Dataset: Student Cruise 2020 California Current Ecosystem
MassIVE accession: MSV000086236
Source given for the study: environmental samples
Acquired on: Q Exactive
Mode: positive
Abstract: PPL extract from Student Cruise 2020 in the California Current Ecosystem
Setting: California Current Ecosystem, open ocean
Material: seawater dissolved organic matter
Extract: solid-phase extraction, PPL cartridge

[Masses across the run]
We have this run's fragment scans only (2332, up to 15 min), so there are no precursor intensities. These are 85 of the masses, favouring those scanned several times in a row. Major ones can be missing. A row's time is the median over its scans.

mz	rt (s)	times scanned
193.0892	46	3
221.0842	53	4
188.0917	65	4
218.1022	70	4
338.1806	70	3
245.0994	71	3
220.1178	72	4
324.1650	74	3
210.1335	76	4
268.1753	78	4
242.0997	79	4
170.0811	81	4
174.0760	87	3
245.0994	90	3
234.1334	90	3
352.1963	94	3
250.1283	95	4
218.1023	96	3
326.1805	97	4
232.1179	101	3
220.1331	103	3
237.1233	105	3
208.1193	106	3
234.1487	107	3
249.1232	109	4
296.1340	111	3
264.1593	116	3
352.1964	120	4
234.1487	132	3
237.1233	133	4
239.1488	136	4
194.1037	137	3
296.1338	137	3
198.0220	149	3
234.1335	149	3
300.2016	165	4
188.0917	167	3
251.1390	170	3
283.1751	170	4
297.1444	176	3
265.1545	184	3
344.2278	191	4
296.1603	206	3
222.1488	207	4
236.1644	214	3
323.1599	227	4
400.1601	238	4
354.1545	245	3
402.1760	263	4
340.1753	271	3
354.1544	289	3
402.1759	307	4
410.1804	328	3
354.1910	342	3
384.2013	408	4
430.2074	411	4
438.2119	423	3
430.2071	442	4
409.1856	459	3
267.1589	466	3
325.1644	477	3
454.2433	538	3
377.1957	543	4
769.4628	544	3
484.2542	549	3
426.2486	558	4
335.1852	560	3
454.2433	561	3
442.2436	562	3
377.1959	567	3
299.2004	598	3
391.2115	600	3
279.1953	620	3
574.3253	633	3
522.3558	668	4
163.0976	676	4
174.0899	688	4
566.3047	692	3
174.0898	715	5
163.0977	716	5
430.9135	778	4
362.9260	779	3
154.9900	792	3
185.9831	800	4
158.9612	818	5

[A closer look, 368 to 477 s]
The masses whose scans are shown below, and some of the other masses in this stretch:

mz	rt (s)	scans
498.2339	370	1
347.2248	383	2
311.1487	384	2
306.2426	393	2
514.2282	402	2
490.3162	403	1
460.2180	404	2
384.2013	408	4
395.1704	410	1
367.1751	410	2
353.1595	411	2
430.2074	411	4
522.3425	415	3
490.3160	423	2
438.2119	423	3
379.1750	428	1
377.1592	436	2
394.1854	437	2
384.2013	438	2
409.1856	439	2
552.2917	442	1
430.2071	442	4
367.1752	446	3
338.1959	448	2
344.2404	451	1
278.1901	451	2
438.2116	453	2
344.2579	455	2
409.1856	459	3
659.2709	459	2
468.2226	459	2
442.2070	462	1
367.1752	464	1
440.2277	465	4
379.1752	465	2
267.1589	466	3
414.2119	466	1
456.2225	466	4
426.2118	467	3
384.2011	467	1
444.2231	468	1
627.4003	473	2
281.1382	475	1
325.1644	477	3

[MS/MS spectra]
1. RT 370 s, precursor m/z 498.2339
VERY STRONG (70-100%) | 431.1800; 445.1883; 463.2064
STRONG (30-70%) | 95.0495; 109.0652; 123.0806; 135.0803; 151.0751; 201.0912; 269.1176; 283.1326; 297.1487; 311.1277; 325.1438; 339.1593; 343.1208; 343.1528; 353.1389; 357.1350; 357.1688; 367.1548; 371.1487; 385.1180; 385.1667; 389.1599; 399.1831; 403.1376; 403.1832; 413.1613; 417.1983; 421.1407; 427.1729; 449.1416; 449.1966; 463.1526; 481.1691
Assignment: Ion formula C24H36NO10+; adduct and structure open.

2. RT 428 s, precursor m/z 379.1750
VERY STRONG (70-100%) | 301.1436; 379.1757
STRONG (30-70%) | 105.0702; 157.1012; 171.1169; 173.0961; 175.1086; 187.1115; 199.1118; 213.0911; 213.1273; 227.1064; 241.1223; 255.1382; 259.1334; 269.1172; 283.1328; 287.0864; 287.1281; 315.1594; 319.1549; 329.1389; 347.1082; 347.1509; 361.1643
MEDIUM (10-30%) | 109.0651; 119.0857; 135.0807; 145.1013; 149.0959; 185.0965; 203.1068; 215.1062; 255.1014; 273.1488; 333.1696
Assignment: Likely formula C20H26O7 ([M+H]+, ion C20H27O7+).
Assigned peaks: 379.1757 C20H27O7+ (precursor); 361.1643 C20H25O6+; 347.1509 C19H23O6+; 333.1696 C19H25O5+; 329.1389 C19H21O5+; 319.1549 C18H23O5+; 315.1594 C19H23O4+; 301.1436 C18H21O4+; 287.1281 C17H19O4+; 283.1328 C18H19O3+; 273.1488 C17H21O3+; 269.1172 C17H17O3+; 259.1334 C16H19O3+; 255.1382 C17H19O2+; 241.1223 C16H17O2+; 227.1064 C15H15O2+; 213.1273 C15H17O+; 213.0911 C14H13O2+; 203.1068 C13H15O2+; 199.1118 C14H15O+; 187.1115 C13H15O+; 185.0965 C13H13O+; 173.0961 C12H13O+; 171.1169 C13H15+; 157.1012 C12H13+; 149.0959 C10H13O+; 145.1013 C11H13+; 135.0807 C9H11O+; 119.0857 C9H11+; 109.0651 C7H9O+; 105.0702 C8H9+

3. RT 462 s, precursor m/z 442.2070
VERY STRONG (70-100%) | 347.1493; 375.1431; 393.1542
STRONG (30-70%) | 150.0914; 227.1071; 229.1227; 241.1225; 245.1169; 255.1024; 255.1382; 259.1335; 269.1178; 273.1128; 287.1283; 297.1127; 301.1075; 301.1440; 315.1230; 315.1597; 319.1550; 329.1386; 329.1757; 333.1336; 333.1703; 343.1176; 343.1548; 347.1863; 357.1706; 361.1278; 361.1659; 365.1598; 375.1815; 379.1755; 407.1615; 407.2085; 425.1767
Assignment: Ion formula C21H32NO9+; adduct and structure open.
Assigned peaks: 393.1542 C20H25O8+; 379.1755 C20H27O7+; 365.1598 C19H25O7+; 361.1659 C20H25O6+; 347.1863 C20H27O5+; 347.1493 C19H23O6+; 343.1548 C20H23O5+; 343.1176 C19H19O6+; 333.1703 C19H25O5+; 333.1336 C18H21O6+; 329.1757 C20H25O4+; 329.1386 C19H21O5+; 319.1550 C18H23O5+; 315.1597 C19H23O4+; 315.1230 C18H19O5+; 301.1440 C18H21O4+; 297.1127 C18H17O4+; 259.1335 C16H19O3+; 241.1225 C16H17O2+; 229.1227 C15H17O2+; 227.1071 C15H15O2+; 150.0914 C9H12NO+

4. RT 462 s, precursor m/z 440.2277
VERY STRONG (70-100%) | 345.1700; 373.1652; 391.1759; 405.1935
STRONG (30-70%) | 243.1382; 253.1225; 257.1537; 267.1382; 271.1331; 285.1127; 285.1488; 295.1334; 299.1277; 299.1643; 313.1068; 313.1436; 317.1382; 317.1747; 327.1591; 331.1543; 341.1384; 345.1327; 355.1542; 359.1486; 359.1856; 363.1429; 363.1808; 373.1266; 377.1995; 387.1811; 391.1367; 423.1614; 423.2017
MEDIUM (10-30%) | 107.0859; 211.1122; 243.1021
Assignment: Likely formula C22H30O8 ([M+NH4]+, ion C22H34NO8+).
Assigned peaks: 423.2017 C22H31O8+; 405.1935 C22H29O7+; 391.1759 C21H27O7+; 387.1811 C22H27O6+; 373.1652 C21H25O6+; 363.1808 C20H27O6+; 359.1856 C21H27O5+; 355.1542 C21H23O5+; 345.1700 C20H25O5+; 341.1384 C20H21O5+; 331.1543 C19H23O5+; 327.1591 C20H23O4+; 317.1747 C19H25O4+; 313.1436 C19H21O4+; 299.1643 C19H23O3+; 295.1334 C19H19O3+; 257.1537 C17H21O2+; 243.1382 C16H19O2+; 211.1122 C15H15O+; 107.0859 C8H11+

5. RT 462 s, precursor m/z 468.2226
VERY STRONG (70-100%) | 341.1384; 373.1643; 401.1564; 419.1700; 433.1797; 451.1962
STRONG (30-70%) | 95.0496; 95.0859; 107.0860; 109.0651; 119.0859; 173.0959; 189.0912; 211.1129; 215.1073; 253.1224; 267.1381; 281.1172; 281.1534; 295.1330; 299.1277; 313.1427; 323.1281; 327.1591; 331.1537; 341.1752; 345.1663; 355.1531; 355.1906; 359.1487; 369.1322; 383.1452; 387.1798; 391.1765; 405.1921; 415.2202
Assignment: Ion formula C23H34NO9+; adduct and structure open.
Assigned peaks: 451.1962 C23H31O9+; 419.1700 C22H27O8+; 415.2202 C20H33NO8+•; 405.1921 C22H29O7+; 391.1765 C21H27O7+; 373.1643 C21H25O6+; 359.1487 C20H23O6+; 355.1906 C22H27O4+; 341.1752 C21H25O4+; 341.1384 C20H21O5+; 327.1591 C20H23O4+; 323.1281 C20H19O4+; 253.1224 C17H17O2+; 215.1073 C14H15O2+; 211.1129 C15H15O+; 189.0912 C12H13O2+; 173.0959 C12H13O+; 119.0859 C9H11+; 109.0651 C7H9O+; 107.0860 C8H11+; 95.0859 C7H11+; 95.0496 C6H7O+

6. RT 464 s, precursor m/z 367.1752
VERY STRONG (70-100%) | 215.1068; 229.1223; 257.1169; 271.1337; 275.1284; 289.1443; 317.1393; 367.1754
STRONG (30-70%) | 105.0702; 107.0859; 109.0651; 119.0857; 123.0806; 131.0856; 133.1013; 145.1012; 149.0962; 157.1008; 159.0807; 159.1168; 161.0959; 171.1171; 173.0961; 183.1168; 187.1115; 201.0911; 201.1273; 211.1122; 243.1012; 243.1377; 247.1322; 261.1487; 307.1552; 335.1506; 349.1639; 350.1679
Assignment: Likely formula C19H26O7 ([M+H]+, ion C19H27O7+).
Assigned peaks: 367.1754 C19H27O7+ (precursor); 335.1506 C18H23O6+; 317.1393 C18H21O5+; 307.1552 C17H23O5+; 289.1443 C17H21O4+; 275.1284 C16H19O4+; 271.1337 C17H19O3+; 261.1487 C16H21O3+; 229.1223 C15H17O2+; 215.1068 C14H15O2+; 201.1273 C14H17O+; 201.0911 C13H13O2+; 187.1115 C13H15O+; 183.1168 C14H15+; 173.0961 C12H13O+; 171.1171 C13H15+; 161.0959 C11H13O+; 159.1168 C12H15+; 159.0807 C11H11O+; 157.1008 C12H13+; 149.0962 C10H13O+; 145.1012 C11H13+; 133.1013 C10H13+; 131.0856 C10H11+; 123.0806 C8H11O+; 119.0857 C9H11+; 109.0651 C7H9O+; 107.0859 C8H11+; 105.0702 C8H9+

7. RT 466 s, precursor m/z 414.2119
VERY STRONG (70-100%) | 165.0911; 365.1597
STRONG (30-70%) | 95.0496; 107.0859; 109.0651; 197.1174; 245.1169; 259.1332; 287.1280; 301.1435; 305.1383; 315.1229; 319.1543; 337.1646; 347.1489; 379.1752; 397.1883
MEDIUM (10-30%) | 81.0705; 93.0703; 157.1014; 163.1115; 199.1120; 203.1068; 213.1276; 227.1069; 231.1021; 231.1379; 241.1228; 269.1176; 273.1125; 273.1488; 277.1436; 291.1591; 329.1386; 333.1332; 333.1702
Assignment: Likely formula C20H28O8 ([M+NH4]+, ion C20H32NO8+).
Assigned peaks: 397.1883 C20H29O8+; 379.1752 C20H27O7+; 365.1597 C19H25O7+; 347.1489 C19H23O6+; 337.1646 C18H25O6+; 333.1702 C19H25O5+; 333.1332 C18H21O6+; 329.1386 C19H21O5+; 319.1543 C18H23O5+; 315.1229 C18H19O5+; 305.1383 C17H21O5+; 301.1435 C18H21O4+; 291.1591 C17H23O4+; 287.1280 C17H19O4+; 277.1436 C16H21O4+; 273.1488 C17H21O3+; 269.1176 C17H17O3+; 231.1379 C15H19O2+; 227.1069 C15H15O2+; 213.1276 C15H17O+; 203.1068 C13H15O2+; 199.1120 C14H15O+; 197.1174 C11H17O3+; 165.0911 C10H13O2+; 163.1115 C11H15O+; 157.1014 C12H13+; 109.0651 C7H9O+; 107.0859 C8H11+; 95.0496 C6H7O+; 93.0703 C7H9+; 81.0705 C6H9+

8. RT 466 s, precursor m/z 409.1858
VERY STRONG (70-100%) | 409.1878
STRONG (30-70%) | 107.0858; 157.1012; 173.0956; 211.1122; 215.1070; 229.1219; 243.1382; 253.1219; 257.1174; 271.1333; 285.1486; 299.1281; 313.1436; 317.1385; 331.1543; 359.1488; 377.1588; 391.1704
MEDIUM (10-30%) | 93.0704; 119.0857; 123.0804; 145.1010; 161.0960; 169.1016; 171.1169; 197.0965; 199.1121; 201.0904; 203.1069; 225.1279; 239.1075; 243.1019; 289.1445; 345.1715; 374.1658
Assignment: Likely formula C21H28O8 ([M+H]+, ion C21H29O8+).
Assigned peaks: 409.1878 C21H29O8+ (precursor); 359.1488 C20H23O6+; 345.1715 C20H25O5+; 331.1543 C19H23O5+; 317.1385 C18H21O5+; 313.1436 C19H21O4+; 299.1281 C18H19O4+; 289.1445 C17H21O4+; 285.1486 C18H21O3+; 271.1333 C17H19O3+; 257.1174 C16H17O3+; 243.1382 C16H19O2+; 243.1019 C15H15O3+; 225.1279 C16H17O+; 215.1070 C14H15O2+; 211.1122 C15H15O+; 203.1069 C13H15O2+; 199.1121 C14H15O+; 197.0965 C14H13O+; 171.1169 C13H15+; 169.1016 C13H13+; 161.0960 C11H13O+; 157.1012 C12H13+; 145.1010 C11H13+; 123.0804 C8H11O+; 119.0857 C9H11+; 107.0858 C8H11+; 93.0704 C7H9+

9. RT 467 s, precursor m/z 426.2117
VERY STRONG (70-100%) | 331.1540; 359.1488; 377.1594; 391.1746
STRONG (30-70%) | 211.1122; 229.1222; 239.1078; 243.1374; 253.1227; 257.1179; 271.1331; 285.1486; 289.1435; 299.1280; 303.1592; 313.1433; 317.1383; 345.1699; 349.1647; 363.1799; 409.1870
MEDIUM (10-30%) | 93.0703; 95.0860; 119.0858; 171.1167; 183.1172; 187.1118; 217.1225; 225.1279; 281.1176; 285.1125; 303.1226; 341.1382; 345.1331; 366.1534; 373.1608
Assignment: Likely formula C21H28O8 ([M+NH4]+, ion C21H32NO8+).
Assigned peaks: 409.1870 C21H29O8+; 377.1594 C20H25O7+; 363.1799 C20H27O6+; 359.1488 C20H23O6+; 349.1647 C19H25O6+; 345.1699 C20H25O5+; 345.1331 C19H21O6+; 341.1382 C20H21O5+; 331.1540 C19H23O5+; 317.1383 C18H21O5+; 313.1433 C19H21O4+; 303.1592 C18H23O4+; 299.1280 C18H19O4+; 289.1435 C17H21O4+; 285.1486 C18H21O3+; 281.1176 C18H17O3+; 229.1222 C15H17O2+; 225.1279 C16H17O+; 217.1225 C14H17O2+; 211.1122 C15H15O+; 187.1118 C13H15O+; 183.1172 C14H15+; 171.1167 C13H15+; 119.0858 C9H11+; 95.0860 C7H11+; 93.0703 C7H9+

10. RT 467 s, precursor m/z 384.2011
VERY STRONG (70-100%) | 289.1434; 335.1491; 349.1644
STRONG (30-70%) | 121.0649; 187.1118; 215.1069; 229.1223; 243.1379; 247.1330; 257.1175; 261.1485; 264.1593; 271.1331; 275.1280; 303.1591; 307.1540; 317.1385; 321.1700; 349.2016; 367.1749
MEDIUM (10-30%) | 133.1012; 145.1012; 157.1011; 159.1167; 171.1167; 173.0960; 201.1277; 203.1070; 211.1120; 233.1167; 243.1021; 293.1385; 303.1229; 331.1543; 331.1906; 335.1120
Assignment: Elutes with scan 6, and the two masses fit one molecule, C19H26O7, as [M+H]+ there and [M+NH4]+ here. The ion is then C19H30NO7+.
Assigned peaks: 367.1749 C19H27O7+; 349.1644 C19H25O6+; 335.1491 C18H23O6+; 331.1543 C19H23O5+; 321.1700 C18H25O5+; 317.1385 C18H21O5+; 307.1540 C17H23O5+; 303.1591 C18H23O4+; 303.1229 C17H19O5+; 293.1385 C16H21O5+; 289.1434 C17H21O4+; 275.1280 C16H19O4+; 271.1331 C17H19O3+; 264.1593 C15H22NO3+; 261.1485 C16H21O3+; 257.1175 C16H17O3+; 247.1330 C15H19O3+; 243.1379 C16H19O2+; 211.1120 C15H15O+; 203.1070 C13H15O2+; 201.1277 C14H17O+; 187.1118 C13H15O+; 173.0960 C12H13O+; 171.1167 C13H15+; 159.1167 C12H15+; 157.1011 C12H13+; 145.1012 C11H13+; 133.1012 C10H13+; 121.0649 C8H9O+

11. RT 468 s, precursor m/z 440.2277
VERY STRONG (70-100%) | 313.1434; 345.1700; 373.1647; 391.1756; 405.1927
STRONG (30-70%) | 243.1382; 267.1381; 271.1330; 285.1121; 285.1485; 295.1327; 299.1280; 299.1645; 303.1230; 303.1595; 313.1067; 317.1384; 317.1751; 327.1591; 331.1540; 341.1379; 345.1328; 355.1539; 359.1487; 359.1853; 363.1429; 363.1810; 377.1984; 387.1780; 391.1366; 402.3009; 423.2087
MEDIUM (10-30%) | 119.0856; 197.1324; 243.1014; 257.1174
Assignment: Likely formula C22H30O8 ([M+NH4]+, ion C22H34NO8+).
Assigned peaks: 405.1927 C22H29O7+; 391.1756 C21H27O7+; 377.1984 C21H29O6+; 373.1647 C21H25O6+; 363.1810 C20H27O6+; 359.1853 C21H27O5+; 359.1487 C20H23O6+; 355.1539 C21H23O5+; 345.1700 C20H25O5+; 331.1540 C19H23O5+; 327.1591 C20H23O4+; 317.1751 C19H25O4+; 313.1434 C19H21O4+; 303.1595 C18H23O4+; 299.1645 C19H23O3+; 295.1327 C19H19O3+; 243.1382 C16H19O2+; 197.1324 C15H17+; 119.0856 C9H11+

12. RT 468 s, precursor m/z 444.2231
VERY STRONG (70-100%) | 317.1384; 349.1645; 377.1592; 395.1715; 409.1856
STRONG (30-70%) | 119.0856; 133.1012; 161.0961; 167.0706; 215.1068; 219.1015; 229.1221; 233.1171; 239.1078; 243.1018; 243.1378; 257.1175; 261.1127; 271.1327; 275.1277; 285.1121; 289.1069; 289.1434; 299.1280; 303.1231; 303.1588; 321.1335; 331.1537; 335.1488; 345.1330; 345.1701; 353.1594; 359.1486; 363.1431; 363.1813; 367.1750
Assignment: Likely formula C21H30O9 ([M+NH4]+, ion C21H34NO9+).
Assigned peaks: 409.1856 C21H29O8+; 395.1715 C20H27O8+; 377.1592 C20H25O7+; 367.1750 C19H27O7+; 363.1813 C20H27O6+; 353.1594 C18H25O7+; 349.1645 C19H25O6+; 345.1701 C20H25O5+; 345.1330 C19H21O6+; 335.1488 C18H23O6+; 317.1384 C18H21O5+; 299.1280 C18H19O4+; 243.1378 C16H19O2+; 243.1018 C15H15O3+; 239.1078 C16H15O2+; 233.1171 C14H17O3+; 229.1221 C15H17O2+; 219.1015 C13H15O3+; 215.1068 C14H15O2+; 167.0706 C9H11O3+; 161.0961 C11H13O+; 133.1012 C10H13+; 119.0856 C9H11+

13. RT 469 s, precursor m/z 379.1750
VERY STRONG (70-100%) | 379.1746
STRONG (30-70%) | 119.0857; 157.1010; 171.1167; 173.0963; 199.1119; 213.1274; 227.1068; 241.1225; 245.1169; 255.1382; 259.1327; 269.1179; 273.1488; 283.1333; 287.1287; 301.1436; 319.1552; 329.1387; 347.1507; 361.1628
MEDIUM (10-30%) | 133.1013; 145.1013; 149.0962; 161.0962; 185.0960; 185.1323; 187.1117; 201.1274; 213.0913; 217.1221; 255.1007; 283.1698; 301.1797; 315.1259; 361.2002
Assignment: Ion formula C20H27O7+; adduct and structure open.
Assigned peaks: 379.1746 C20H27O7+ (precursor); 347.1507 C19H23O6+; 329.1387 C19H21O5+; 319.1552 C18H23O5+; 301.1797 C19H25O3+; 301.1436 C18H21O4+; 287.1287 C17H19O4+; 283.1698 C19H23O2+; 283.1333 C18H19O3+; 273.1488 C17H21O3+; 269.1179 C17H17O3+; 259.1327 C16H19O3+; 255.1382 C17H19O2+; 241.1225 C16H17O2+; 227.1068 C15H15O2+; 217.1221 C14H17O2+; 213.1274 C15H17O+; 213.0913 C14H13O2+; 201.1274 C14H17O+; 199.1119 C14H15O+; 187.1117 C13H15O+; 185.1323 C14H17+; 185.0960 C13H13O+; 173.0963 C12H13O+; 171.1167 C13H15+; 161.0962 C11H13O+; 157.1010 C12H13+; 149.0962 C10H13O+; 145.1013 C11H13+; 133.1013 C10H13+; 119.0857 C9H11+

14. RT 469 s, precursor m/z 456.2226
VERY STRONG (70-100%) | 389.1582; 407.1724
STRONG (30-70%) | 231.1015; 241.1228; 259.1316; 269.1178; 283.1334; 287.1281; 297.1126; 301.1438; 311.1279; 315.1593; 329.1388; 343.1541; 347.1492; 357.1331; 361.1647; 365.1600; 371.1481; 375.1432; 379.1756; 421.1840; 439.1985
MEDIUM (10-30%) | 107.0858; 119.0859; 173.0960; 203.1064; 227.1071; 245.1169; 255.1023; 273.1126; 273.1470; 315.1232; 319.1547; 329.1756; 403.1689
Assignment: Likely formula C22H30O9 ([M+NH4]+, ion C22H34NO9+).
Assigned peaks: 439.1985 C22H31O9+; 407.1724 C21H27O8+; 379.1756 C20H27O7+; 365.1600 C19H25O7+; 361.1647 C20H25O6+; 357.1331 C20H21O6+; 347.1492 C19H23O6+; 343.1541 C20H23O5+; 329.1756 C20H25O4+; 329.1388 C19H21O5+; 319.1547 C18H23O5+; 315.1593 C19H23O4+; 311.1279 C19H19O4+; 241.1228 C16H17O2+; 231.1015 C14H15O3+; 227.1071 C15H15O2+; 203.1064 C13H15O2+; 173.0960 C12H13O+; 119.0859 C9H11+; 107.0858 C8H11+

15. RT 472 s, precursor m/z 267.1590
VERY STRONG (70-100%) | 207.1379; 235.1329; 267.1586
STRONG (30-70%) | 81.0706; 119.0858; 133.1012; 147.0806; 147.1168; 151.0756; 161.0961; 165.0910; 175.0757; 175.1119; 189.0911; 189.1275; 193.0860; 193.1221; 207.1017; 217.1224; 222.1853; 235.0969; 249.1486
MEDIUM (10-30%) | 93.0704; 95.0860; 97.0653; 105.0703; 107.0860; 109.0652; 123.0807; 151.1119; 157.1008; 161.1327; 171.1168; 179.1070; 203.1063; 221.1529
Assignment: Ion formula C15H23O4+; adduct and structure open.
Assigned peaks: 267.1586 C15H23O4+ (precursor); 249.1486 C15H21O3+; 235.1329 C14H19O3+; 217.1224 C14H17O2+; 207.1379 C13H19O2+; 207.1017 C12H15O3+; 203.1063 C13H15O2+; 193.1221 C12H17O2+; 193.0860 C11H13O3+; 189.1275 C13H17O+; 189.0911 C12H13O2+; 179.1070 C11H15O2+; 175.1119 C12H15O+; 171.1168 C13H15+; 165.0910 C10H13O2+; 161.1327 C12H17+; 161.0961 C11H13O+; 157.1008 C12H13+; 151.1119 C10H15O+; 151.0756 C9H11O2+; 147.1168 C11H15+; 147.0806 C10H11O+; 133.1012 C10H13+; 123.0807 C8H11O+; 119.0858 C9H11+; 109.0652 C7H9O+; 107.0860 C8H11+; 105.0703 C8H9+; 97.0653 C6H9O+; 95.0860 C7H11+; 93.0704 C7H9+; 81.0706 C6H9+

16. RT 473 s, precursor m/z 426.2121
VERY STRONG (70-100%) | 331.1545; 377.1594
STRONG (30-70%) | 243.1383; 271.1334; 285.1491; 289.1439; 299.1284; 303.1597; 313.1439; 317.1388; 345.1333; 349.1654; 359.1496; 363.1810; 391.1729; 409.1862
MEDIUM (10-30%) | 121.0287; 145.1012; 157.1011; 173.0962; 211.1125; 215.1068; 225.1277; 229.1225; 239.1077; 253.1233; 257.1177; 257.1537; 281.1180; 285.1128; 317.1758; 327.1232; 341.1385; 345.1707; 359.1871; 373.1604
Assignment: Likely formula C21H28O8 ([M+NH4]+, ion C21H32NO8+).
Assigned peaks: 409.1862 C21H29O8+; 377.1594 C20H25O7+; 363.1810 C20H27O6+; 359.1496 C20H23O6+; 349.1654 C19H25O6+; 345.1707 C20H25O5+; 345.1333 C19H21O6+; 341.1385 C20H21O5+; 331.1545 C19H23O5+; 327.1232 C19H19O5+; 317.1758 C19H25O4+; 317.1388 C18H21O5+; 313.1439 C19H21O4+; 303.1597 C18H23O4+; 299.1284 C18H19O4+; 289.1439 C17H21O4+; 285.1491 C18H21O3+; 281.1180 C18H17O3+; 257.1537 C17H21O2+; 243.1383 C16H19O2+; 229.1225 C15H17O2+; 225.1277 C16H17O+; 215.1068 C14H15O2+; 211.1125 C15H15O+; 173.0962 C12H13O+; 157.1011 C12H13+; 145.1012 C11H13+; 121.0287 C7H5O2+

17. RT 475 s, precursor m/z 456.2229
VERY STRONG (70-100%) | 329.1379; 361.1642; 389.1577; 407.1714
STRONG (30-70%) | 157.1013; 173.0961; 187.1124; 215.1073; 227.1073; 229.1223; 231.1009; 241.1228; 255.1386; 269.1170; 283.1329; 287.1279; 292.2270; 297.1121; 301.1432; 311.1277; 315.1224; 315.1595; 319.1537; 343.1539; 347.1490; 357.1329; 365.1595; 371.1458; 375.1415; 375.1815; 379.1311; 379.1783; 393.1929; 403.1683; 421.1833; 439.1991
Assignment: Ion formula C22H34NO9+; adduct and structure open.
Assigned peaks: 439.1991 C22H31O9+; 407.1714 C21H27O8+; 393.1929 C21H29O7+; 375.1815 C21H27O6+; 365.1595 C19H25O7+; 361.1642 C20H25O6+; 357.1329 C20H21O6+; 347.1490 C19H23O6+; 343.1539 C20H23O5+; 319.1537 C18H23O5+; 315.1595 C19H23O4+; 311.1277 C19H19O4+; 292.2270 C18H30NO2+; 241.1228 C16H17O2+; 229.1223 C15H17O2+; 227.1073 C15H15O2+; 215.1073 C14H15O2+; 187.1124 C13H15O+; 173.0961 C12H13O+; 157.1013 C12H13+

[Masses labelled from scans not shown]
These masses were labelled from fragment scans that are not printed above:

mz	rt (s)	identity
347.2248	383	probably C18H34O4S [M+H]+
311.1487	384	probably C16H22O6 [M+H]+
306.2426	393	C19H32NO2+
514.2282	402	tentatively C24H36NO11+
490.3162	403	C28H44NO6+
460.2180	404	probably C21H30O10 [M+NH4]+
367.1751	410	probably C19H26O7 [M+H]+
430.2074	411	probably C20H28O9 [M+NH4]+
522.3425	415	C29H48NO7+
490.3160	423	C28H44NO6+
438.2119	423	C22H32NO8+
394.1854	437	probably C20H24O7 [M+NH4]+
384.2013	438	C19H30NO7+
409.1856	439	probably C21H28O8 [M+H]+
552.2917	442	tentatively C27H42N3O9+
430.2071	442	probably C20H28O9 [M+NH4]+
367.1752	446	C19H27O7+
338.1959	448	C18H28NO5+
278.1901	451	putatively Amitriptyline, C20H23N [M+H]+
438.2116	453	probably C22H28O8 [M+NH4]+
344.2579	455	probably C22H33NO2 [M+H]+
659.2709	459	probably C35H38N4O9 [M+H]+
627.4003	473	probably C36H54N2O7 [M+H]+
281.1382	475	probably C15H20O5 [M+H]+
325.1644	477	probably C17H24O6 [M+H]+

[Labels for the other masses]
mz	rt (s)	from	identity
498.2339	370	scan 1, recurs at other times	probably C24H36NO10+ (perhaps background, or a peak's tail)
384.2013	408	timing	probably [M+NH4]+ of the molecule that gives 367.1751 (C19H26O7)
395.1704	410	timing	probably [M+H-H2O]+ of the molecule that gives 430.2074 (C20H28O9)
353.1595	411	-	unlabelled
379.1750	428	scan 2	probably C20H26O7 [M+H]+
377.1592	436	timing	probably [M+H]+ of the molecule that gives 394.1854 (C20H24O7)
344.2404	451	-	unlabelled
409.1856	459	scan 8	probably C21H28O8 [M+H]+
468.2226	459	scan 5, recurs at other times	C23H34NO9+ (perhaps background, or a peak's tail)
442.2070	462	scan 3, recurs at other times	C21H32NO9+ (perhaps background, or a peak's tail)
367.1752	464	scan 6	probably C19H26O7 [M+H]+
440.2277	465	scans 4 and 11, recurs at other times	probably C22H30O8 [M+NH4]+ (perhaps background, or a peak's tail)
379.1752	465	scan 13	C20H27O7+
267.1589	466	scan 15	C15H23O4+
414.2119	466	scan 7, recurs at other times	probably C20H28O8 [M+NH4]+ (perhaps background, or a peak's tail)
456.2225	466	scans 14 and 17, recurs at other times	probably C22H30O9 [M+NH4]+ (perhaps background, or a peak's tail)
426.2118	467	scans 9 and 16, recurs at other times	probably C21H28O8 [M+NH4]+ (perhaps background, or a peak's tail)
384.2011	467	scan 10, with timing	probably [M+NH4]+ of the molecule that gives 367.1752 (C19H26O7)
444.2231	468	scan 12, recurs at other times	probably C21H30O9 [M+NH4]+ (perhaps background, or a peak's tail)

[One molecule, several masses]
- At 410 s, 2 masses probably come from one molecule, C19H26O7: 367.1751 [M+H]+ and 384.2013 [M+NH4]+.
- At 411 s, 2 masses probably come from one molecule, C20H28O9: 430.2074 [M+NH4]+ and 395.1704 [M+H-H2O]+.
- At 437 s, 2 masses probably come from one molecule, C20H24O7: 394.1854 [M+NH4]+ and 377.1592 [M+H]+.
- At 464 s, 2 masses probably come from one molecule, C19H26O7: 367.1752 [M+H]+ and 384.2011 [M+NH4]+.